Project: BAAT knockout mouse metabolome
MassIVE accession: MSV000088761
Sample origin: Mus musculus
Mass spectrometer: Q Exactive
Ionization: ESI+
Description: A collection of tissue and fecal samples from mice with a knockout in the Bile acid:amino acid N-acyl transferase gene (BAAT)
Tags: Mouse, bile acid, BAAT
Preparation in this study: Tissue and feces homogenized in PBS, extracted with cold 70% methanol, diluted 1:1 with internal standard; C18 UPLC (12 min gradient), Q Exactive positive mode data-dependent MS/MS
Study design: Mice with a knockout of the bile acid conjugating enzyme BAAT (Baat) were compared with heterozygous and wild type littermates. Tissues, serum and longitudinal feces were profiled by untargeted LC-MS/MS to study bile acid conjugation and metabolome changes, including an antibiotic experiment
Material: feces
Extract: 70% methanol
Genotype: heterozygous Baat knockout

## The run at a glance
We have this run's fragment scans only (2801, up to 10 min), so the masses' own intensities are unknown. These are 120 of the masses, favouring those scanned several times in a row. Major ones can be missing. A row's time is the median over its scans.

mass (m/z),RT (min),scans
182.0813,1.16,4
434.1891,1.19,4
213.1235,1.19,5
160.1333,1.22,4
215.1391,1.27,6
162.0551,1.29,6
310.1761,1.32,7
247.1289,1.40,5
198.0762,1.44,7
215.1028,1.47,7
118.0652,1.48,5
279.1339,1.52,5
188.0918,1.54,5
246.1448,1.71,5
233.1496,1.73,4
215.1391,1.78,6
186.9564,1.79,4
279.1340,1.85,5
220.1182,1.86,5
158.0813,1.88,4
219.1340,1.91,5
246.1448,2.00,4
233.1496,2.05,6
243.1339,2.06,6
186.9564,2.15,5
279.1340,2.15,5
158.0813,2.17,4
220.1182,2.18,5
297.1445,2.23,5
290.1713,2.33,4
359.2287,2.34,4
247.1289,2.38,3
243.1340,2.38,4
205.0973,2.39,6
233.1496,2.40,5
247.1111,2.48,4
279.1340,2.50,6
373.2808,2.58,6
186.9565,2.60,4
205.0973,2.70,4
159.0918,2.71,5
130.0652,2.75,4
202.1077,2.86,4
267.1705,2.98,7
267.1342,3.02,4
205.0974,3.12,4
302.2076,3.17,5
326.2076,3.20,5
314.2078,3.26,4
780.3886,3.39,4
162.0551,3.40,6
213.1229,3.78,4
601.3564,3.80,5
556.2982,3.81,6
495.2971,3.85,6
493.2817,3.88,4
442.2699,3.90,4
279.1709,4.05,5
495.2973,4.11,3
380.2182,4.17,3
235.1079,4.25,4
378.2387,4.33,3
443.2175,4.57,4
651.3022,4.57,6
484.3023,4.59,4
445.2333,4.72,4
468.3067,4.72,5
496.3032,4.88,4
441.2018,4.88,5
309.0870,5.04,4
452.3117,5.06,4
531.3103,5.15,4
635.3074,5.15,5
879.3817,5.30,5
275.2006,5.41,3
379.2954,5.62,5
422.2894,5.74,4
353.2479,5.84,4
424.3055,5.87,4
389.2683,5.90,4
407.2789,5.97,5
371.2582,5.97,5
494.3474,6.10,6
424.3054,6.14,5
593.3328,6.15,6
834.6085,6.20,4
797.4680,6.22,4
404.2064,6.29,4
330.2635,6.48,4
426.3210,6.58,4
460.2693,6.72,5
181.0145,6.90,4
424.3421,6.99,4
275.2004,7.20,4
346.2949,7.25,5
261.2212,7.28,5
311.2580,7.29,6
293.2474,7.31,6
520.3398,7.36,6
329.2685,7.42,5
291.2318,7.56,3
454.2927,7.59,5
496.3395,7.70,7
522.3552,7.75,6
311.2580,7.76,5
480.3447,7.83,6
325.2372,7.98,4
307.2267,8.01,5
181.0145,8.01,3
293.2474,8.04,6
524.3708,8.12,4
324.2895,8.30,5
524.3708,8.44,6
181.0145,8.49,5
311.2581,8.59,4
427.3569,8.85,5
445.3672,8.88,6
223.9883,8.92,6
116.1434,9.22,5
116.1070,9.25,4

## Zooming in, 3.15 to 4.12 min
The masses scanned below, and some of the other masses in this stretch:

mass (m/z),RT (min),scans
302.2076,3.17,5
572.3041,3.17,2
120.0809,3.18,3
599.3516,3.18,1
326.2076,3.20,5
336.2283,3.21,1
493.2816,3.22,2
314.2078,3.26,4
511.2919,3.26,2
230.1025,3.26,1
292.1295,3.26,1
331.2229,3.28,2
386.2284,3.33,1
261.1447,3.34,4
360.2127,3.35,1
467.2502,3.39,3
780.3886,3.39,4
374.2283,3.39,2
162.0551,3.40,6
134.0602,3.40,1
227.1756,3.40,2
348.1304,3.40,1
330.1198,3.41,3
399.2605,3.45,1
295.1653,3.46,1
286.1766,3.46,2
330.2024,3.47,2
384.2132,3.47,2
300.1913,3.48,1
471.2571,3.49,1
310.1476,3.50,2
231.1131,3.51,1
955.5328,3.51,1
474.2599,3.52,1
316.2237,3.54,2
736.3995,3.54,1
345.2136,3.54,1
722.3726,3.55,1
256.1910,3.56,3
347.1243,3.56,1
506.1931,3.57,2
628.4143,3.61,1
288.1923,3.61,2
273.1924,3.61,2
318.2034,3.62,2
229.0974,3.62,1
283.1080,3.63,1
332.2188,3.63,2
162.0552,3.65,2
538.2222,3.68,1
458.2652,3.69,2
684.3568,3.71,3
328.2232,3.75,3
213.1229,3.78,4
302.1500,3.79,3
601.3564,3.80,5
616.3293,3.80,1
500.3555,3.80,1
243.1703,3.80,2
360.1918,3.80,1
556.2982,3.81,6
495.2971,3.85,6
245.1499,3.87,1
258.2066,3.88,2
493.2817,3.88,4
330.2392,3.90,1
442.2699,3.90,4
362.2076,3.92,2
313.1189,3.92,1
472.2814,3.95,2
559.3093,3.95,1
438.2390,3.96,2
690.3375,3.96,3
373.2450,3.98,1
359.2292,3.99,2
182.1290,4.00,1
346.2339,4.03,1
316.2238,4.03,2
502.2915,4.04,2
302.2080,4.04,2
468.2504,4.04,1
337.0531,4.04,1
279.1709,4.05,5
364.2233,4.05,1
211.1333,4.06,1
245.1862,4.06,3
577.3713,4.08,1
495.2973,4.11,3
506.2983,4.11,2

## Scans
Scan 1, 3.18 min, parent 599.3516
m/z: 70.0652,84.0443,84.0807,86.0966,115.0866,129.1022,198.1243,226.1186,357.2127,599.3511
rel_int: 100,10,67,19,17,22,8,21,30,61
Likely formula C26H46N8O8 ([M+H]+, ion C26H47N8O8+). Likely class: Polypeptides.
Peaks: 70.0652 = C4H8N+; 84.0443 = C4H6NO+; 84.0807 = C5H10N+; 86.0966 = C5H12N+; 115.0866 = C5H11N2O+; 129.1022 = C6H13N2O+; 198.1243 = C9H16N3O2+; 226.1186 = C10H16N3O3+; 357.2127 = C16H29N4O5+; 599.3511 = C26H47N8O8+ precursor
Ranked candidates for C26H46N8O8 [M+H]+: CC(C)CC(NC(=O)C(CCC(N)=O)NC(=O)C1CCCN1C(=O)C(CC(N)=O)NC(=O)C(N)CCCCN)C(=O)O (in silico) 0.07; CCC(C)C(NC(=O)C(CCC(N)=O)NC(=O)C1CCCN1C(=O)C(CC(N)=O)NC(=O)C(N)CCCCN)C(=O)O (in silico) 0.03; something else 0.90

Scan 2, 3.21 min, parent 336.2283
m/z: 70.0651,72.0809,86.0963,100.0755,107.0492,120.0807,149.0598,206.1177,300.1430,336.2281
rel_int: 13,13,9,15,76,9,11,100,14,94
Likely formula C18H29N3O3 ([M+H]+, ion C18H30N3O3+). Likely class: Phenols.
Peaks: 70.0651 = C4H8N+; 72.0809 = C4H10N+; 86.0963 = C5H12N+; 100.0755 = C5H10NO+; 107.0492 = C7H7O+; 120.0807 = C8H10N+; 149.0598 = C9H9O2+; 206.1177 = C12H16NO2+; 336.2281 = C18H30N3O3+ precursor
Ranked candidates for C18H29N3O3 [M+H]+: CC(=O)NCCCCNCCCNC(=O)CCc1ccc(O)cc1 (in silico) 0.20; CC(=O)NCCCNCCCCNC(=O)CCc1ccc(O)cc1 (in silico) 0.03; something else 0.77

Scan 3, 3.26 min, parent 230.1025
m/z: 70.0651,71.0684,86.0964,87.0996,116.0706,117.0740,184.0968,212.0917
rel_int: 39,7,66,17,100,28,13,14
Likely formula C10H15NO5 ([M+H]+, ion C10H16NO5+).
Peaks: 70.0651 = C4H8N+; 86.0964 = C5H12N+; 116.0706 = C5H10NO2+; 184.0968 = C9H14NO3+ (CH2O2 lost); 212.0917 = C10H14NO4+ (H2O lost)
Ranked candidates for C10H15NO5 [M+H]+: 1-(4-carboxybutanoyl)pyrrolidine-2-carboxylic acid, O=C(O)CCCC(=O)N1CCCC1C(=O)O 0.16; CC(CC(=O)O)C(=O)N1CCCC1C(=O)O 0.16; 1-[(3R)-3-carboxybutanoyl]pyrrolidine-2-carboxylic acid, CC(CC(=O)N1CCCC1C(=O)O)C(=O)O 0.16; something else 0.52

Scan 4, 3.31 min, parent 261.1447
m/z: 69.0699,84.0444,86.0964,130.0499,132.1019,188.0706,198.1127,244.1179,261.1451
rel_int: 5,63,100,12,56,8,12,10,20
Neutral formula C11H20N2O5 ([M+H]+); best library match gamma-Glutamylleucine, SMILES CC(C)CC(NC(=O)CCC(N)C(=O)O)C(=O)O. Regioisomers cannot be ruled out by MS2. Class: Organic acids and derivatives > Carboxylic acids and derivatives.
Peaks: 84.0444 = C4H6NO+; 86.0964 = C5H12N+; 130.0499 = C5H8NO3+; 132.1019 = C6H14NO2+; 198.1127 = C10H16NO3+ (CH5NO2 lost); 244.1179 = C11H18NO5+ (NH3 lost); 261.1451 = C11H21N2O5+ precursor

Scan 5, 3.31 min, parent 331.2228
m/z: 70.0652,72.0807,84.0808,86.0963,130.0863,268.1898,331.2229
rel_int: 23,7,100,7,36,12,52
Likely formula C16H30N2O5 ([M+H]+, ion C16H31N2O5+). Likely class: Carboxylic acids and derivatives.
Peaks: 70.0652 = C4H8N+; 72.0807 = C4H10N+; 84.0808 = C5H10N+; 86.0963 = C5H12N+; 130.0863 = C6H12NO2+; 268.1898 = C15H26NO3+ (CH5NO2 lost); 331.2229 = C16H31N2O5+ precursor
Ranked candidates for C16H30N2O5 [M+H]+: NC(CCCCNC(=O)CCCCCCCCC(=O)O)C(=O)O (in silico) 0.12; NCCCCC(NC(=O)CCCCCCCCC(=O)O)C(=O)O (in silico) 0.07; something else 0.81

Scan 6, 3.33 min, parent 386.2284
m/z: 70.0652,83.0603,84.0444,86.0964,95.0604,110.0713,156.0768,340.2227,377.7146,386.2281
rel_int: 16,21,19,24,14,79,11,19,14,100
Tentative composition C18H32N3O6+. Likely class: Carboxylic acids and derivatives.
Peaks: 70.0652 = C4H8N+; 83.0603 = C4H7N2+; 84.0444 = C4H6NO+; 86.0964 = C5H12N+; 95.0604 = C5H7N2+; 110.0713 = C5H8N3+; 156.0768 = C6H10N3O2+; 340.2227 = C17H30N3O4+ (CH2O2 lost); 386.2281 = C18H32N3O6+ precursor

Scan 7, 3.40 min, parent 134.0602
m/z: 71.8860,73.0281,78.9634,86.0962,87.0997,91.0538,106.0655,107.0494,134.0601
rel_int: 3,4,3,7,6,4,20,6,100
Likely formula C8H7NO ([M+H]+, ion C8H8NO+).
Peaks: 91.0538 = C7H7+ (HNCO lost); 106.0655 = C7H8N+ (CO lost); 107.0494 = C7H7O+ (HCN lost); 134.0601 = C8H8NO+ precursor
Ranked candidates for C8H7NO [M+H]+: 2-Oxindole, O=C1Cc2ccccc2N1 0.24; Isoindolin-1-one, OC1=NCc2ccccc21 0.09; 1,3-dihydrocyclopenta[b]pyridin-2-one, O=C1CC=C2C=CC=C2N1 0.08; something else 0.59

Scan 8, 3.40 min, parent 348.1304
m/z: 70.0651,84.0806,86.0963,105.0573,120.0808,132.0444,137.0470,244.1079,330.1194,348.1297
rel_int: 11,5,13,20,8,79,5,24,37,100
Tentative composition C15H18N5O5+. Another ion of the same compound would help confirm this.
Peaks: 70.0651 = C4H8N+; 84.0806 = C5H10N+; 86.0963 = C5H12N+; 105.0573 = C7H7N+•; 120.0808 = C8H10N+; 132.0444 = C8H6NO+; 244.1079 = C13H14N3O2+; 330.1194 = C15H16N5O4+ (H2O lost); 348.1297 = C15H18N5O5+ precursor

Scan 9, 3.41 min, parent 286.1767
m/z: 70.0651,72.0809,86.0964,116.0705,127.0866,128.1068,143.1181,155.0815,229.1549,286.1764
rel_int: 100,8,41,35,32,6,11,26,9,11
Likely formula C13H23N3O4 ([M+H]+, ion C13H24N3O4+).
Peaks: 70.0651 = C4H8N+; 72.0809 = C4H10N+; 86.0964 = C5H12N+; 116.0705 = C5H10NO2+; 127.0866 = C6H11N2O+; 128.1068 = C7H14NO+; 143.1181 = C7H15N2O+; 155.0815 = C7H11N2O2+; 229.1549 = C11H21N2O3+ (C2H3NO lost); 286.1764 = C13H24N3O4+ precursor
Ranked candidates for C13H23N3O4 [M+H]+: Gly-Pro-Ile, CCC(C)C(NC(=O)C1CCCN1C(=O)CN)C(=O)O 0.16; Gly-Pro-Leu, CC(C)CC(NC(=O)C1CCCN1C(=O)CN)C(=O)O 0.10; something else 0.74

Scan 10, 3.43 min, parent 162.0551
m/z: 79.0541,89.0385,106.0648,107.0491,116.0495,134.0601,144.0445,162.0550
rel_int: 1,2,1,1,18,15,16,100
The ion is C9H8NO2+. Likely class: Quinolines and derivatives.
Peaks: 79.0541 = C6H7+ (C3HNO2 lost); 89.0385 = C7H5+ (C2H3NO2 lost); 106.0648 = C7H8N+ (C2O2 lost); 107.0491 = C7H7O+ (C2HNO lost); 116.0495 = C8H6N+ (CH2O2 lost); 134.0601 = C8H8NO+ (CO lost); 144.0445 = C9H6NO+ (H2O lost); 162.0550 = C9H8NO2+ precursor

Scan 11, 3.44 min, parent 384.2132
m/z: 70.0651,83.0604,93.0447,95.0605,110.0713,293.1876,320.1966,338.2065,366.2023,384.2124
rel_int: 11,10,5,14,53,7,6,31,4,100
Likely formula C18H29N3O6 ([M+H]+, ion C18H30N3O6+).
Peaks: 70.0651 = C4H8N+; 83.0604 = C4H7N2+; 93.0447 = C5H5N2+; 95.0605 = C5H7N2+; 110.0713 = C5H8N3+; 320.1966 = C17H26N3O3+ (CH2O2 + H2O lost); 338.2065 = C17H28N3O4+ (CH2O2 lost); 366.2023 = C18H28N3O5+ (H2O lost); 384.2124 = C18H30N3O6+ precursor
Ranked candidates for C18H29N3O6 [M+H]+: O=C(O)CCCCCCCCCC(O)C(=O)NC(Cc1cnc[nH]1)C(=O)O (in silico) 0.12; O=C(CCCCCCCC(=O)OCCCO)NC(Cc1c[nH]cn1)C(=O)O (in silico) 0.03; something else 0.85

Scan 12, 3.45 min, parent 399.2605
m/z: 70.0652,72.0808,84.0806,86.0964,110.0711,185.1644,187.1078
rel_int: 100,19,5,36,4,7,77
Likely formula C19H34N4O5 ([M+H]+, ion C19H35N4O5+). Likely class: Polypeptides.
Peaks: 70.0652 = C4H8N+; 72.0808 = C4H10N+; 84.0806 = C5H10N+; 86.0964 = C5H12N+; 110.0711 = C5H8N3+; 185.1644 = C10H21N2O+; 187.1078 = C8H15N2O3+
Ranked candidates for C19H34N4O5 [M+H]+: CC(C)CC(N)C(=O)NC(C(=O)N1CCCC1C(=O)NC(C)C(=O)O)C(C)C (in silico) 0.06; CCC(C)C(N)C(=O)NC(C(=O)N1CCCC1C(=O)NC(C)C(=O)O)C(C)C (in silico) 0.04; CCC(C)C(NC(=O)C(N)C(C)C)C(=O)N1CCCC1C(=O)NC(C)C(=O)O (in silico) 0.04; something else 0.86

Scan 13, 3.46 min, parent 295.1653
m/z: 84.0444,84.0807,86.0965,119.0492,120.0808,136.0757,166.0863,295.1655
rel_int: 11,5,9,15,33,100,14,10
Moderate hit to H-Tyr-Leu-OH, CC(C)CC(NC(=O)C(N)Cc1ccc(O)cc1)C(=O)O; C15H22N2O4 as [M+H]+. The formula is firmer than the structure. Compound class: Organic acids and derivatives > Carboxylic acids and derivatives.
Peaks: 84.0444 = C4H6NO+; 84.0807 = C5H10N+; 86.0965 = C5H12N+; 119.0492 = C8H7O+; 120.0808 = C8H10N+; 136.0757 = C8H10NO+; 166.0863 = C9H12NO2+; 295.1655 = C15H23N2O4+ precursor

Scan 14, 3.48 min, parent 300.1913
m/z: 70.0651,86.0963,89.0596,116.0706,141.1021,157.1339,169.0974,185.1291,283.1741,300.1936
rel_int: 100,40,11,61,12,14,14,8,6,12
Likely formula C14H25N3O4 ([M+H]+, ion C14H26N3O4+). Likely class: Carboxylic acids and derivatives.
Peaks: 70.0651 = C4H8N+; 86.0963 = C5H12N+; 116.0706 = C5H10NO2+; 141.1021 = C7H13N2O+; 157.1339 = C8H17N2O+; 169.0974 = C8H13N2O2+; 185.1291 = C9H17N2O2+; 300.1936 = C14H26N3O4+ precursor
Ranked candidates for C14H25N3O4 [M+H]+: Ala-Ile-Pro, CCC(C)C(NC(=O)C(C)N)C(=O)N1CCCC1C(=O)O 0.21; Ala-Leu-Pro, CC(C)CC(NC(=O)C(C)N)C(=O)N1CCCC1C(=O)O 0.07; something else 0.72

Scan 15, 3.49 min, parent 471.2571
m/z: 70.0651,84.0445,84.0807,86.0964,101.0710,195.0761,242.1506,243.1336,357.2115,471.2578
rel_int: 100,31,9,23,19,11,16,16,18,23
Likely formula C20H34N6O7 ([M+H]+, ion C20H35N6O7+).
Peaks: 70.0651 = C4H8N+; 84.0445 = C4H6NO+; 84.0807 = C5H10N+; 86.0964 = C5H12N+; 101.0710 = C4H9N2O+; 195.0761 = C9H11N2O3+; 242.1506 = C11H20N3O3+; 243.1336 = C11H19N2O4+; 471.2578 = C20H35N6O7+ precursor
Ranked candidates for C20H34N6O7 [M+H]+: CC(C)CC(NC(=O)C(CCC(N)=O)NC(=O)C1CCCN1C(=O)C(N)CC(N)=O)C(=O)O (in silico) 0.09; CCC(C)C(NC(=O)C(CCC(N)=O)NC(=O)C1CCCN1C(=O)C(N)CC(N)=O)C(=O)O (in silico) 0.04; something else 0.87

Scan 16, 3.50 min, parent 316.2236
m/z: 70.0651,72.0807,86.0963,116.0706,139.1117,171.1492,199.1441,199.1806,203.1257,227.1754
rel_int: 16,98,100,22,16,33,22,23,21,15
Likely formula C15H29N3O4 ([M+H]+, ion C15H30N3O4+).
Peaks: 70.0651 = C4H8N+; 72.0807 = C4H10N+; 86.0963 = C5H12N+; 116.0706 = C5H10NO2+; 139.1117 = C9H15O+; 171.1492 = C9H19N2O+; 199.1441 = C10H19N2O2+; 199.1806 = C11H23N2O+; 227.1754 = C12H23N2O2+ (C3H7NO2 lost)

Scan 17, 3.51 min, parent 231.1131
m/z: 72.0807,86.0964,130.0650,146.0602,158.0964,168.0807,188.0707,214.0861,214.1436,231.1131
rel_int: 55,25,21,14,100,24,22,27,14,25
Formula C13H14N2O2, ion [M+H]+. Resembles Tetrahydroharman-3-carboxylic acid (CC1NC(C(=O)O)Cc2c1[nH]c1ccccc21) but not peak for peak; possibly an isomer. Class: Alkaloids and derivatives / Harmala alkaloids.
Peaks: 130.0650 = C9H8N+; 146.0602 = C9H8NO+ (C4H7NO lost); 158.0964 = C11H12N+ (C2H3NO2 lost); 168.0807 = C12H10N+ (CH5NO2 lost); 188.0707 = C11H10NO2+ (C2H5N lost); 214.0861 = C13H12NO2+ (NH3 lost); 231.1131 = C13H15N2O2+ precursor

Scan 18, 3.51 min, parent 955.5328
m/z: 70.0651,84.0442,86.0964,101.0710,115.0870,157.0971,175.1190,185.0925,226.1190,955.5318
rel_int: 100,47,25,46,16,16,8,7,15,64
Low-mass fragments fit 157.0971 C7H13N2O2+, 115.0870 C5H11N2O+, 101.0710 C4H9N2O+, 86.0964 C5H12N+, 84.0442 C4H6NO+, 70.0651 C4H8N+. Possible markers: 86.0964 (leucine or isoleucine immonium), 84.0442 (glutamate or glutamine fragment), 70.0651 (proline immonium).

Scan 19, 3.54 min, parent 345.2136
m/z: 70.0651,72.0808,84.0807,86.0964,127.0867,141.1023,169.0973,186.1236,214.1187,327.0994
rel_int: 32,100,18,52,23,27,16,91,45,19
Likely formula C15H28N4O5 ([M+H]+, ion C15H29N4O5+).
Peaks: 70.0651 = C4H8N+; 72.0808 = C4H10N+; 84.0807 = C5H10N+; 86.0964 = C5H12N+; 127.0867 = C6H11N2O+; 141.1023 = C7H13N2O+; 169.0973 = C8H13N2O2+; 186.1236 = C8H16N3O2+; 214.1187 = C9H16N3O3+
Ranked candidates for C15H28N4O5 [M+H]+: Asn-Val-Ile, CCC(C)C(NC(=O)C(NC(=O)C(N)CC(N)=O)C(C)C)C(=O)O 0.11; Asn-Val-Leu, CC(C)CC(NC(=O)C(NC(=O)C(N)CC(N)=O)C(C)C)C(=O)O 0.05; something else 0.84

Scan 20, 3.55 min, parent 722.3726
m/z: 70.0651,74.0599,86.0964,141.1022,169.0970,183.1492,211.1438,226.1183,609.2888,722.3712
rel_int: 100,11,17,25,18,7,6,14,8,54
Likely formula C33H51N7O11 ([M+H]+, ion C33H52N7O11+). Likely class: Polypeptides.
Peaks: 70.0651 = C4H8N+; 74.0599 = C3H8NO+; 86.0964 = C5H12N+; 141.1022 = C7H13N2O+; 169.0970 = C8H13N2O2+; 183.1492 = C10H19N2O+; 211.1438 = C11H19N2O2+; 226.1183 = C10H16N3O3+; 609.2888 = C27H41N6O10+; 722.3712 = C33H52N7O11+ precursor
Ranked candidates for C33H51N7O11 [M+H]+: CC(C)CC(N)C(=O)N1CCCC1C(=O)NC(C)C(=O)NCC(=O)NC(C(=O)NC(C(=O)NC(Cc1ccc(O)cc1)C(=O)O)C(C)O)C(C)O (in silico) 0.16; something else 0.84

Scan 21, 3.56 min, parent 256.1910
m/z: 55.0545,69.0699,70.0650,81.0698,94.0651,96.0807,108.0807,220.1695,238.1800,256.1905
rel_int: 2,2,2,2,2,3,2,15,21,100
The ion is C14H26NO3+.
Peaks: 55.0545 = C4H7+; 69.0699 = C5H9+; 70.0650 = C4H8N+; 81.0698 = C6H9+; 94.0651 = C6H8N+; 96.0807 = C6H10N+; 108.0807 = C7H10N+; 220.1695 = C14H22NO+ (2 H2O lost); 238.1800 = C14H24NO2+ (H2O lost); 256.1905 = C14H26NO3+ precursor

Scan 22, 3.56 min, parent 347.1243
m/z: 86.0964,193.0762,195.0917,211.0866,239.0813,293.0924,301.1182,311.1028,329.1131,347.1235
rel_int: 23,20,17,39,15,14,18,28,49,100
Likely formula C17H18N2O6 ([M+H]+, ion C17H19N2O6+).
Peaks: 86.0964 = C5H12N+; 193.0762 = C13H9N2+; 195.0917 = C13H11N2+; 211.0866 = C13H11N2O+; 239.0813 = C14H11N2O2+; 293.0924 = C17H13N2O3+ (3 H2O lost); 301.1182 = C16H17N2O4+ (CH2O2 lost); 311.1028 = C17H15N2O4+ (2 H2O lost); 329.1131 = C17H17N2O5+ (H2O lost); 347.1235 = C17H19N2O6+ precursor
Ranked candidates for C17H18N2O6 [M+H]+: O=C(O)c1cc2c([nH]c3ccccc32)c(C(O)CC(O)C(O)CO)n1 (in silico) 0.18; something else 0.82

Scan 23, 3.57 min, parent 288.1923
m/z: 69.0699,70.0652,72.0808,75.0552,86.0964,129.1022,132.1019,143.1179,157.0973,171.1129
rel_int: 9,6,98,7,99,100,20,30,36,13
Likely formula C13H25N3O4 ([M+H]+, ion C13H26N3O4+).
Peaks: 69.0699 = C5H9+; 70.0652 = C4H8N+; 72.0808 = C4H10N+; 75.0552 = C2H7N2O+; 86.0964 = C5H12N+; 129.1022 = C6H13N2O+; 132.1019 = C6H14NO2+; 143.1179 = C7H15N2O+; 157.0973 = C7H13N2O2+; 171.1129 = C8H15N2O2+
Ranked candidates for C13H25N3O4 [M+H]+: Gly-Val-Leu, CC(C)CC(NC(=O)C(NC(=O)CN)C(C)C)C(=O)O 0.32; Gly-Val-Ile, CCC(C)C(NC(=O)C(NC(=O)CN)C(C)C)C(=O)O 0.07; something else 0.61

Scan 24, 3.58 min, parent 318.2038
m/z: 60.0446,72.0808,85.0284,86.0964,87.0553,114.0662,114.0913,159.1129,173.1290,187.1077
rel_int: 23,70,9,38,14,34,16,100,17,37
Likely formula C14H27N3O5 ([M+H]+, ion C14H28N3O5+). Likely class: Carboxylic acids and derivatives.
Peaks: 60.0446 = C2H6NO+; 72.0808 = C4H10N+; 85.0284 = C4H5O2+; 86.0964 = C5H12N+; 87.0553 = C3H7N2O+; 114.0662 = C4H8N3O+; 114.0913 = C6H12NO+; 159.1129 = C7H15N2O2+; 173.1290 = C8H17N2O2+; 187.1077 = C8H15N2O3+
Ranked candidates for C14H27N3O5 [M+H]+: Ser-Val-Leu, CC(C)CC(NC(=O)C(NC(=O)C(N)CO)C(C)C)C(=O)O 0.14; Ser-Val-Ile, CCC(C)C(NC(=O)C(NC(=O)C(N)CO)C(C)C)C(=O)O 0.12; something else 0.74

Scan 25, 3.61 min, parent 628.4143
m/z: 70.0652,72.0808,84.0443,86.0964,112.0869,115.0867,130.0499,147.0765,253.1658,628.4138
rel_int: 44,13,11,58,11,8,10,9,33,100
Likely formula C28H53N9O7 ([M+H]+, ion C28H54N9O7+).
Peaks: 70.0652 = C4H8N+; 72.0808 = C4H10N+; 84.0443 = C4H6NO+; 86.0964 = C5H12N+; 112.0869 = C5H10N3+; 115.0867 = C5H11N2O+; 130.0499 = C5H8NO3+; 147.0765 = C5H11N2O3+; 253.1658 = C12H21N4O2+; 628.4138 = C28H54N9O7+ precursor
Ranked candidates for C28H53N9O7 [M+H]+: CCC(C)C(N)C(=O)NC(CCCNC(=N)N)C(=O)NC(C(=O)NC(C(=O)NC(CCC(N)=O)C(=O)O)C(C)CC)C(C)C (in silico) 0.09; CCC(C)C(NC(=O)C(NC(=O)C(CCCN=C(N)N)NC(=O)C(N)CC(C)C)C(C)C)C(=O)NC(CCC(N)=O)C(=O)O 0.04; something else 0.87

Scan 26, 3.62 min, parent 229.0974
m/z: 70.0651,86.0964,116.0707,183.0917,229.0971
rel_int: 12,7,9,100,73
Tentative composition C13H13N2O2+.
Peaks: 70.0651 = C4H8N+; 183.0917 = C12H11N2+ (CH2O2 lost); 229.0971 = C13H13N2O2+ precursor
Ranked candidates for C13H12N2O2 [M+H]+: CC1=NC(C(=O)O)Cc2c1[nH]c1ccccc21 0.32; something else 0.68

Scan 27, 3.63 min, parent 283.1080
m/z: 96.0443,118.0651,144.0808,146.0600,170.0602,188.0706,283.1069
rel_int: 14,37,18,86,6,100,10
The ion is C16H15N2O3+.
Peaks: 96.0443 = C5H6NO+; 118.0651 = C8H8N+; 144.0808 = C10H10N+; 146.0600 = C9H8NO+; 170.0602 = C11H8NO+; 188.0706 = C11H10NO2+ (C5H5NO lost); 283.1069 = C16H15N2O3+ precursor

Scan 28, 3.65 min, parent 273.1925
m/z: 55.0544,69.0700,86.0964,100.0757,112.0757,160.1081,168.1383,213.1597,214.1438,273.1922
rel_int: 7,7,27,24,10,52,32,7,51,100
Likely formula C12H24N4O3 ([M+H]+, ion C12H25N4O3+). Likely class: Carboxylic acids and derivatives.
Peaks: 55.0544 = C4H7+; 69.0700 = C5H9+; 86.0964 = C5H12N+; 100.0757 = C5H10NO+; 112.0757 = C6H10NO+; 160.1081 = C6H14N3O2+; 168.1383 = C10H18NO+; 213.1597 = C11H21N2O2+ (CH4N2O lost); 214.1438 = C11H20NO3+ (CH5N3 lost); 273.1922 = C12H25N4O3+ precursor
Ranked candidates for C12H24N4O3 [M+H]+: CCC(C)C(NC(=O)CCCCNC(=N)N)C(=O)O (in silico) 0.18; CC(C)CC(NC(=O)CCCCNC(=N)N)C(=O)O (in silico) 0.04; something else 0.78

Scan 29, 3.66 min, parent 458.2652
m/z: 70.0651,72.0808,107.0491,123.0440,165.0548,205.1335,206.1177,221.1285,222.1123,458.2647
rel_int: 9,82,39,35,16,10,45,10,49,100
The ion is C25H36N3O5+. Likely class: Phenols.
Peaks: 70.0651 = C4H8N+; 72.0808 = C4H10N+; 107.0491 = C7H7O+; 123.0440 = C7H7O2+; 165.0548 = C9H9O3+; 205.1335 = C12H17N2O+; 206.1177 = C12H16NO2+; 221.1285 = C12H17N2O2+; 222.1123 = C12H16NO3+; 458.2647 = C25H36N3O5+ precursor

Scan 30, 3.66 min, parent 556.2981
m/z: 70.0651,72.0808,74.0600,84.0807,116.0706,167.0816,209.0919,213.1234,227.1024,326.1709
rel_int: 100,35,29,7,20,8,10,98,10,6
Likely formula C25H41N5O9 ([M+H]+, ion C25H42N5O9+). Likely class: Polypeptides.
Peaks: 70.0651 = C4H8N+; 72.0808 = C4H10N+; 74.0600 = C3H8NO+; 84.0807 = C5H10N+; 116.0706 = C5H10NO2+; 167.0816 = C8H11N2O2+; 209.0919 = C10H13N2O3+; 213.1234 = C10H17N2O3+; 227.1024 = C10H15N2O4+; 326.1709 = C15H24N3O5+
Ranked candidates for C25H41N5O9 [M+H]+: CC(=O)NC(C(=O)NC(C(=O)NC(C(=O)N1CCCC1C(=O)N1CCCC1C(=O)O)C(C)C)C(C)O)C(C)O (in silico) 0.20; something else 0.80

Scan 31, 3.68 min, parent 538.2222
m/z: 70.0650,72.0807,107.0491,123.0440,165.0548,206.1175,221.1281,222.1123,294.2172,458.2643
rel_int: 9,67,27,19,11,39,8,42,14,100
Likely formula C25H35N3O8S ([M+H]+, ion C25H36N3O8S+).
Peaks: 70.0650 = C4H8N+; 72.0807 = C4H10N+; 107.0491 = C7H7O+; 123.0440 = C7H7O2+; 165.0548 = C9H9O3+; 206.1175 = C12H16NO2+; 221.1281 = C12H17N2O2+; 222.1123 = C12H16NO3+; 294.2172 = C16H28N3O2+; 458.2643 = C25H36N3O5+ (SO3 lost)

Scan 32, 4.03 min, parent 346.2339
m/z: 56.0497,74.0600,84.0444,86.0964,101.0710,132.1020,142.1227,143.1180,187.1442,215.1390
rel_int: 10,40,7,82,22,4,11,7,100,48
Likely formula C16H31N3O5 ([M+H]+, ion C16H32N3O5+). Likely class: Polypeptides.
Peaks: 56.0497 = C3H6N+; 74.0600 = C3H8NO+; 84.0444 = C4H6NO+; 86.0964 = C5H12N+; 101.0710 = C4H9N2O+; 132.1020 = C6H14NO2+; 142.1227 = C8H16NO+; 143.1180 = C7H15N2O+; 187.1442 = C9H19N2O2+; 215.1390 = C10H19N2O3+
Ranked candidates for C16H31N3O5 [M+H]+: Thr-Ile-Ile, CCC(C)C(NC(=O)C(NC(=O)C(N)C(C)O)C(C)CC)C(=O)O 0.13; Thr-Ile-Leu, CCC(C)C(NC(=O)C(N)C(C)O)C(=O)NC(CC(C)C)C(=O)O 0.07; Thr-Leu-Ile, CCC(C)C(NC(=O)C(CC(C)C)NC(=O)C(N)C(C)O)C(=O)O 0.05; something else 0.75

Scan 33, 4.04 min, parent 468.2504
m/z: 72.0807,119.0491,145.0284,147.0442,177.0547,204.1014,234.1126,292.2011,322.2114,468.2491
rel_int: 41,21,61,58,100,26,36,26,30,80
Likely formula C26H33N3O5 ([M+H]+, ion C26H34N3O5+). Likely class: Cinnamic acids and derivatives.
Peaks: 72.0807 = C4H10N+; 119.0491 = C8H7O+; 145.0284 = C9H5O2+; 147.0442 = C9H7O2+; 177.0547 = C10H9O3+; 204.1014 = C12H14NO2+; 234.1126 = C13H16NO3+; 292.2011 = C16H26N3O2+; 322.2114 = C17H28N3O3+; 468.2491 = C26H34N3O5+ precursor
Ranked candidates for C26H33N3O5 [M+H]+: COc1cc(C=CC(=O)N(CCCCN)CCCNC(=O)C=Cc2ccc(O)cc2)ccc1O 0.18; COc1cc(C=CC(=O)NCCCN(CCCCN)C(=O)C=Cc2ccc(O)cc2)ccc1O 0.10; COc1cc(C=CC(=O)NCCCCNCCCNC(=O)C=Cc2ccc(O)cc2)ccc1O 0.04; COc1cc(C=CC(=O)NCCCNCCCCNC(=O)C=Cc2ccc(O)cc2)ccc1O 0.04; something else 0.64

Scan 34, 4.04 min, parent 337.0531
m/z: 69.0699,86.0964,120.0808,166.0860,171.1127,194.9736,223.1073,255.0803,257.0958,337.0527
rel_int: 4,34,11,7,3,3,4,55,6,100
Precursor loses SO3 to 257.0958. Low-mass fragments fit 120.0808 C8H10N+, 86.0964 C5H12N+, 69.0699 C5H9+. Possible markers: 120.0808 (phenylalanine immonium), 86.0964 (leucine or isoleucine immonium).

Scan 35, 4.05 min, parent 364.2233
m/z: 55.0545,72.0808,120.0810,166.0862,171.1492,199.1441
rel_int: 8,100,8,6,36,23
Likely Val-Val-Phe, CC(C)C(N)C(=O)NC(C(=O)NC(Cc1ccccc1)C(=O)O)C(C)C or a close isomer (C19H29N3O4, [M+H]+). Likely class: Polypeptides.
Peaks: 55.0545 = C4H7+; 72.0808 = C4H10N+; 120.0810 = C8H10N+; 166.0862 = C9H12NO2+; 171.1492 = C9H19N2O+; 199.1441 = C10H19N2O2+

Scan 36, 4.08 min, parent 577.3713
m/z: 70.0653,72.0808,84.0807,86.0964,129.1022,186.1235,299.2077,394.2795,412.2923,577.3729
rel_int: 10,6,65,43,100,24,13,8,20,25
Low-mass fragments fit 129.1022 C6H13N2O+, 86.0964 C5H12N+, 84.0807 C5H10N+, 72.0808 C4H10N+, 70.0653 C4H8N+. Possible markers: 86.0964 (leucine or isoleucine immonium), 84.0807 (lysine or pipecolate immonium). Formula candidates: C29H49N6O6+, score 0.17.

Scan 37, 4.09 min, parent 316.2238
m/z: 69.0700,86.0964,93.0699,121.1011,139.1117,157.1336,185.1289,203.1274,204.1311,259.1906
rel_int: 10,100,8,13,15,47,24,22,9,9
Likely formula C15H29N3O4 ([M+H]+, ion C15H30N3O4+).
Peaks: 69.0700 = C5H9+; 86.0964 = C5H12N+; 93.0699 = C7H9+; 121.1011 = C9H13+; 139.1117 = C9H15O+; 157.1336 = C8H17N2O+; 185.1289 = C9H17N2O2+; 203.1274 = C10H19O4+; 259.1906 = C14H27O4+ (CH3N3 lost)

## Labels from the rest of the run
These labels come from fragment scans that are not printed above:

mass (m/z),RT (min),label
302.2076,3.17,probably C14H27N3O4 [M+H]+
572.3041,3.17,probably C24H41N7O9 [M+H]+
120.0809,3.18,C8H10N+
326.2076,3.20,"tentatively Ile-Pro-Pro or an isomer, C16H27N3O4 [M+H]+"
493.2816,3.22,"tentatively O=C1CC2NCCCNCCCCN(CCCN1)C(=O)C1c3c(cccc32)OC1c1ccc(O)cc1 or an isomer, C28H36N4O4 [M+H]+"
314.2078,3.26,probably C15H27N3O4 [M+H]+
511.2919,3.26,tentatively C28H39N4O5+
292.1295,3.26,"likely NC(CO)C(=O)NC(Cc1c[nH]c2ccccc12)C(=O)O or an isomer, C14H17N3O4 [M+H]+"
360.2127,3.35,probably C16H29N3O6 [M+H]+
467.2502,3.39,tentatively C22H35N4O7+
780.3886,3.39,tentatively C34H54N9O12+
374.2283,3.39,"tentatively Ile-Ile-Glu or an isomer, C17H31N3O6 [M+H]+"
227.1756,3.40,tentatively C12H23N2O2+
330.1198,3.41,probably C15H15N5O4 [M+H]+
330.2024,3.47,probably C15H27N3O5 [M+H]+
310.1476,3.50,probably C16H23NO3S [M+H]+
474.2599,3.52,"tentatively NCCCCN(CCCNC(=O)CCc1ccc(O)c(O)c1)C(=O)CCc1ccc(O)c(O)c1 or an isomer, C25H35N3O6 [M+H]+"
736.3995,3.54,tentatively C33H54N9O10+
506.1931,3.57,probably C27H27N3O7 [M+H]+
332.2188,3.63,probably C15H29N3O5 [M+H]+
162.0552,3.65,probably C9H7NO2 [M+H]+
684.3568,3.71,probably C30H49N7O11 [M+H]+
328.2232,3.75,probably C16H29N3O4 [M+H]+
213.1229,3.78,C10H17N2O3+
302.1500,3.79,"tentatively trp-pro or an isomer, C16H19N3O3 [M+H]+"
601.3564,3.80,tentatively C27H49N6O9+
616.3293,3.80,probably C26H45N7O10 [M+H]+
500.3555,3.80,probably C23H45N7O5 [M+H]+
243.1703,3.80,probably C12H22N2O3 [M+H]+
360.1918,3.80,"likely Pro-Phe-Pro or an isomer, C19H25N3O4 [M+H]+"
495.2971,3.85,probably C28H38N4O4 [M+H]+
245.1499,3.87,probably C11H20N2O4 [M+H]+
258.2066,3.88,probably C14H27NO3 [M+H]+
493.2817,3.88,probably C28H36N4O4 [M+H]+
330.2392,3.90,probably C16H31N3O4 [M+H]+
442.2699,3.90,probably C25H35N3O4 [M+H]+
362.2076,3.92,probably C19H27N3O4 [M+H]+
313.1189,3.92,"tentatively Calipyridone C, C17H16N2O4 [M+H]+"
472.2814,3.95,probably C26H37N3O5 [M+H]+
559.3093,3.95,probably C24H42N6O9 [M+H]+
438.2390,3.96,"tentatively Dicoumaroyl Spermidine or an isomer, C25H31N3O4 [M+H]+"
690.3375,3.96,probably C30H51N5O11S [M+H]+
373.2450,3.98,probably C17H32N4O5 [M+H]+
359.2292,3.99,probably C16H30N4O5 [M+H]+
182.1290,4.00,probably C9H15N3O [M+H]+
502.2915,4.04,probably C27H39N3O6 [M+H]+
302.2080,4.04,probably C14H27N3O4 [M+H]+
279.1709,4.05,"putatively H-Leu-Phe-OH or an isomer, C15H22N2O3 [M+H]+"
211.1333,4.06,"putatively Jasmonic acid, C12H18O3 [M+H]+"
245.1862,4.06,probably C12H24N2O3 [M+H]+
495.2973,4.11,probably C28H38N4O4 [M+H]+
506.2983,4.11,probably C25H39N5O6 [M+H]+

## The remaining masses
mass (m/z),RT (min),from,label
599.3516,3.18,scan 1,probably C26H46N8O8 [M+H]+
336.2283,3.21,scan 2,probably C18H29N3O3 [M+H]+
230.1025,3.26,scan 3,probably C10H15NO5 [M+H]+
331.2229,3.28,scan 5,probably C16H30N2O5 [M+H]+
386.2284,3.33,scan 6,tentatively C18H32N3O6+
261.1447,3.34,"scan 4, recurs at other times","putatively gamma-Glutamylleucine or an isomer, C11H20N2O5 [M+H]+ (perhaps background, or a peak's tail)"
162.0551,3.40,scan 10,C9H8NO2+
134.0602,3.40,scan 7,probably C8H7NO [M+H]+
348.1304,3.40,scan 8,tentatively C15H18N5O5+
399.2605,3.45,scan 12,probably C19H34N4O5 [M+H]+
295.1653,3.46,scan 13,"tentatively H-Tyr-Leu-OH or an isomer, C15H22N2O4 [M+H]+"
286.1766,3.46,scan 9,probably C13H23N3O4 [M+H]+
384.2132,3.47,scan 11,probably C18H29N3O6 [M+H]+
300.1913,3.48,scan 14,probably C14H25N3O4 [M+H]+
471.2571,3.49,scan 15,probably C20H34N6O7 [M+H]+
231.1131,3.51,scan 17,"tentatively Tetrahydroharman-3-carboxylic acid or an isomer, C13H14N2O2 [M+H]+"
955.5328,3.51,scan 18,not assigned
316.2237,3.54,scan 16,probably C15H29N3O4 [M+H]+
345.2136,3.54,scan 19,probably C15H28N4O5 [M+H]+
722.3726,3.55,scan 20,probably C33H51N7O11 [M+H]+
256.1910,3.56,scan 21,C14H26NO3+
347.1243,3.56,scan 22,probably C17H18N2O6 [M+H]+
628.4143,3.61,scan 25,probably C28H53N9O7 [M+H]+
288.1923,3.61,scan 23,probably C13H25N3O4 [M+H]+
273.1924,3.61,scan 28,probably C12H24N4O3 [M+H]+
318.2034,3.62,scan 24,probably C14H27N3O5 [M+H]+
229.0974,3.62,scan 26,tentatively C13H13N2O2+
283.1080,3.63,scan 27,C16H15N2O3+
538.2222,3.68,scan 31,probably C25H35N3O8S [M+H]+
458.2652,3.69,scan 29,C25H36N3O5+
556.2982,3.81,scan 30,probably C25H41N5O9 [M+H]+
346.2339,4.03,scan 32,probably C16H31N3O5 [M+H]+
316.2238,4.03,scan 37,probably C15H29N3O4 [M+H]+
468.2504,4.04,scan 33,probably C26H33N3O5 [M+H]+
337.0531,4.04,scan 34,not assigned
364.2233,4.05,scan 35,"likely Val-Val-Phe or an isomer, C19H29N3O4 [M+H]+"
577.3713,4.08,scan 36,not assigned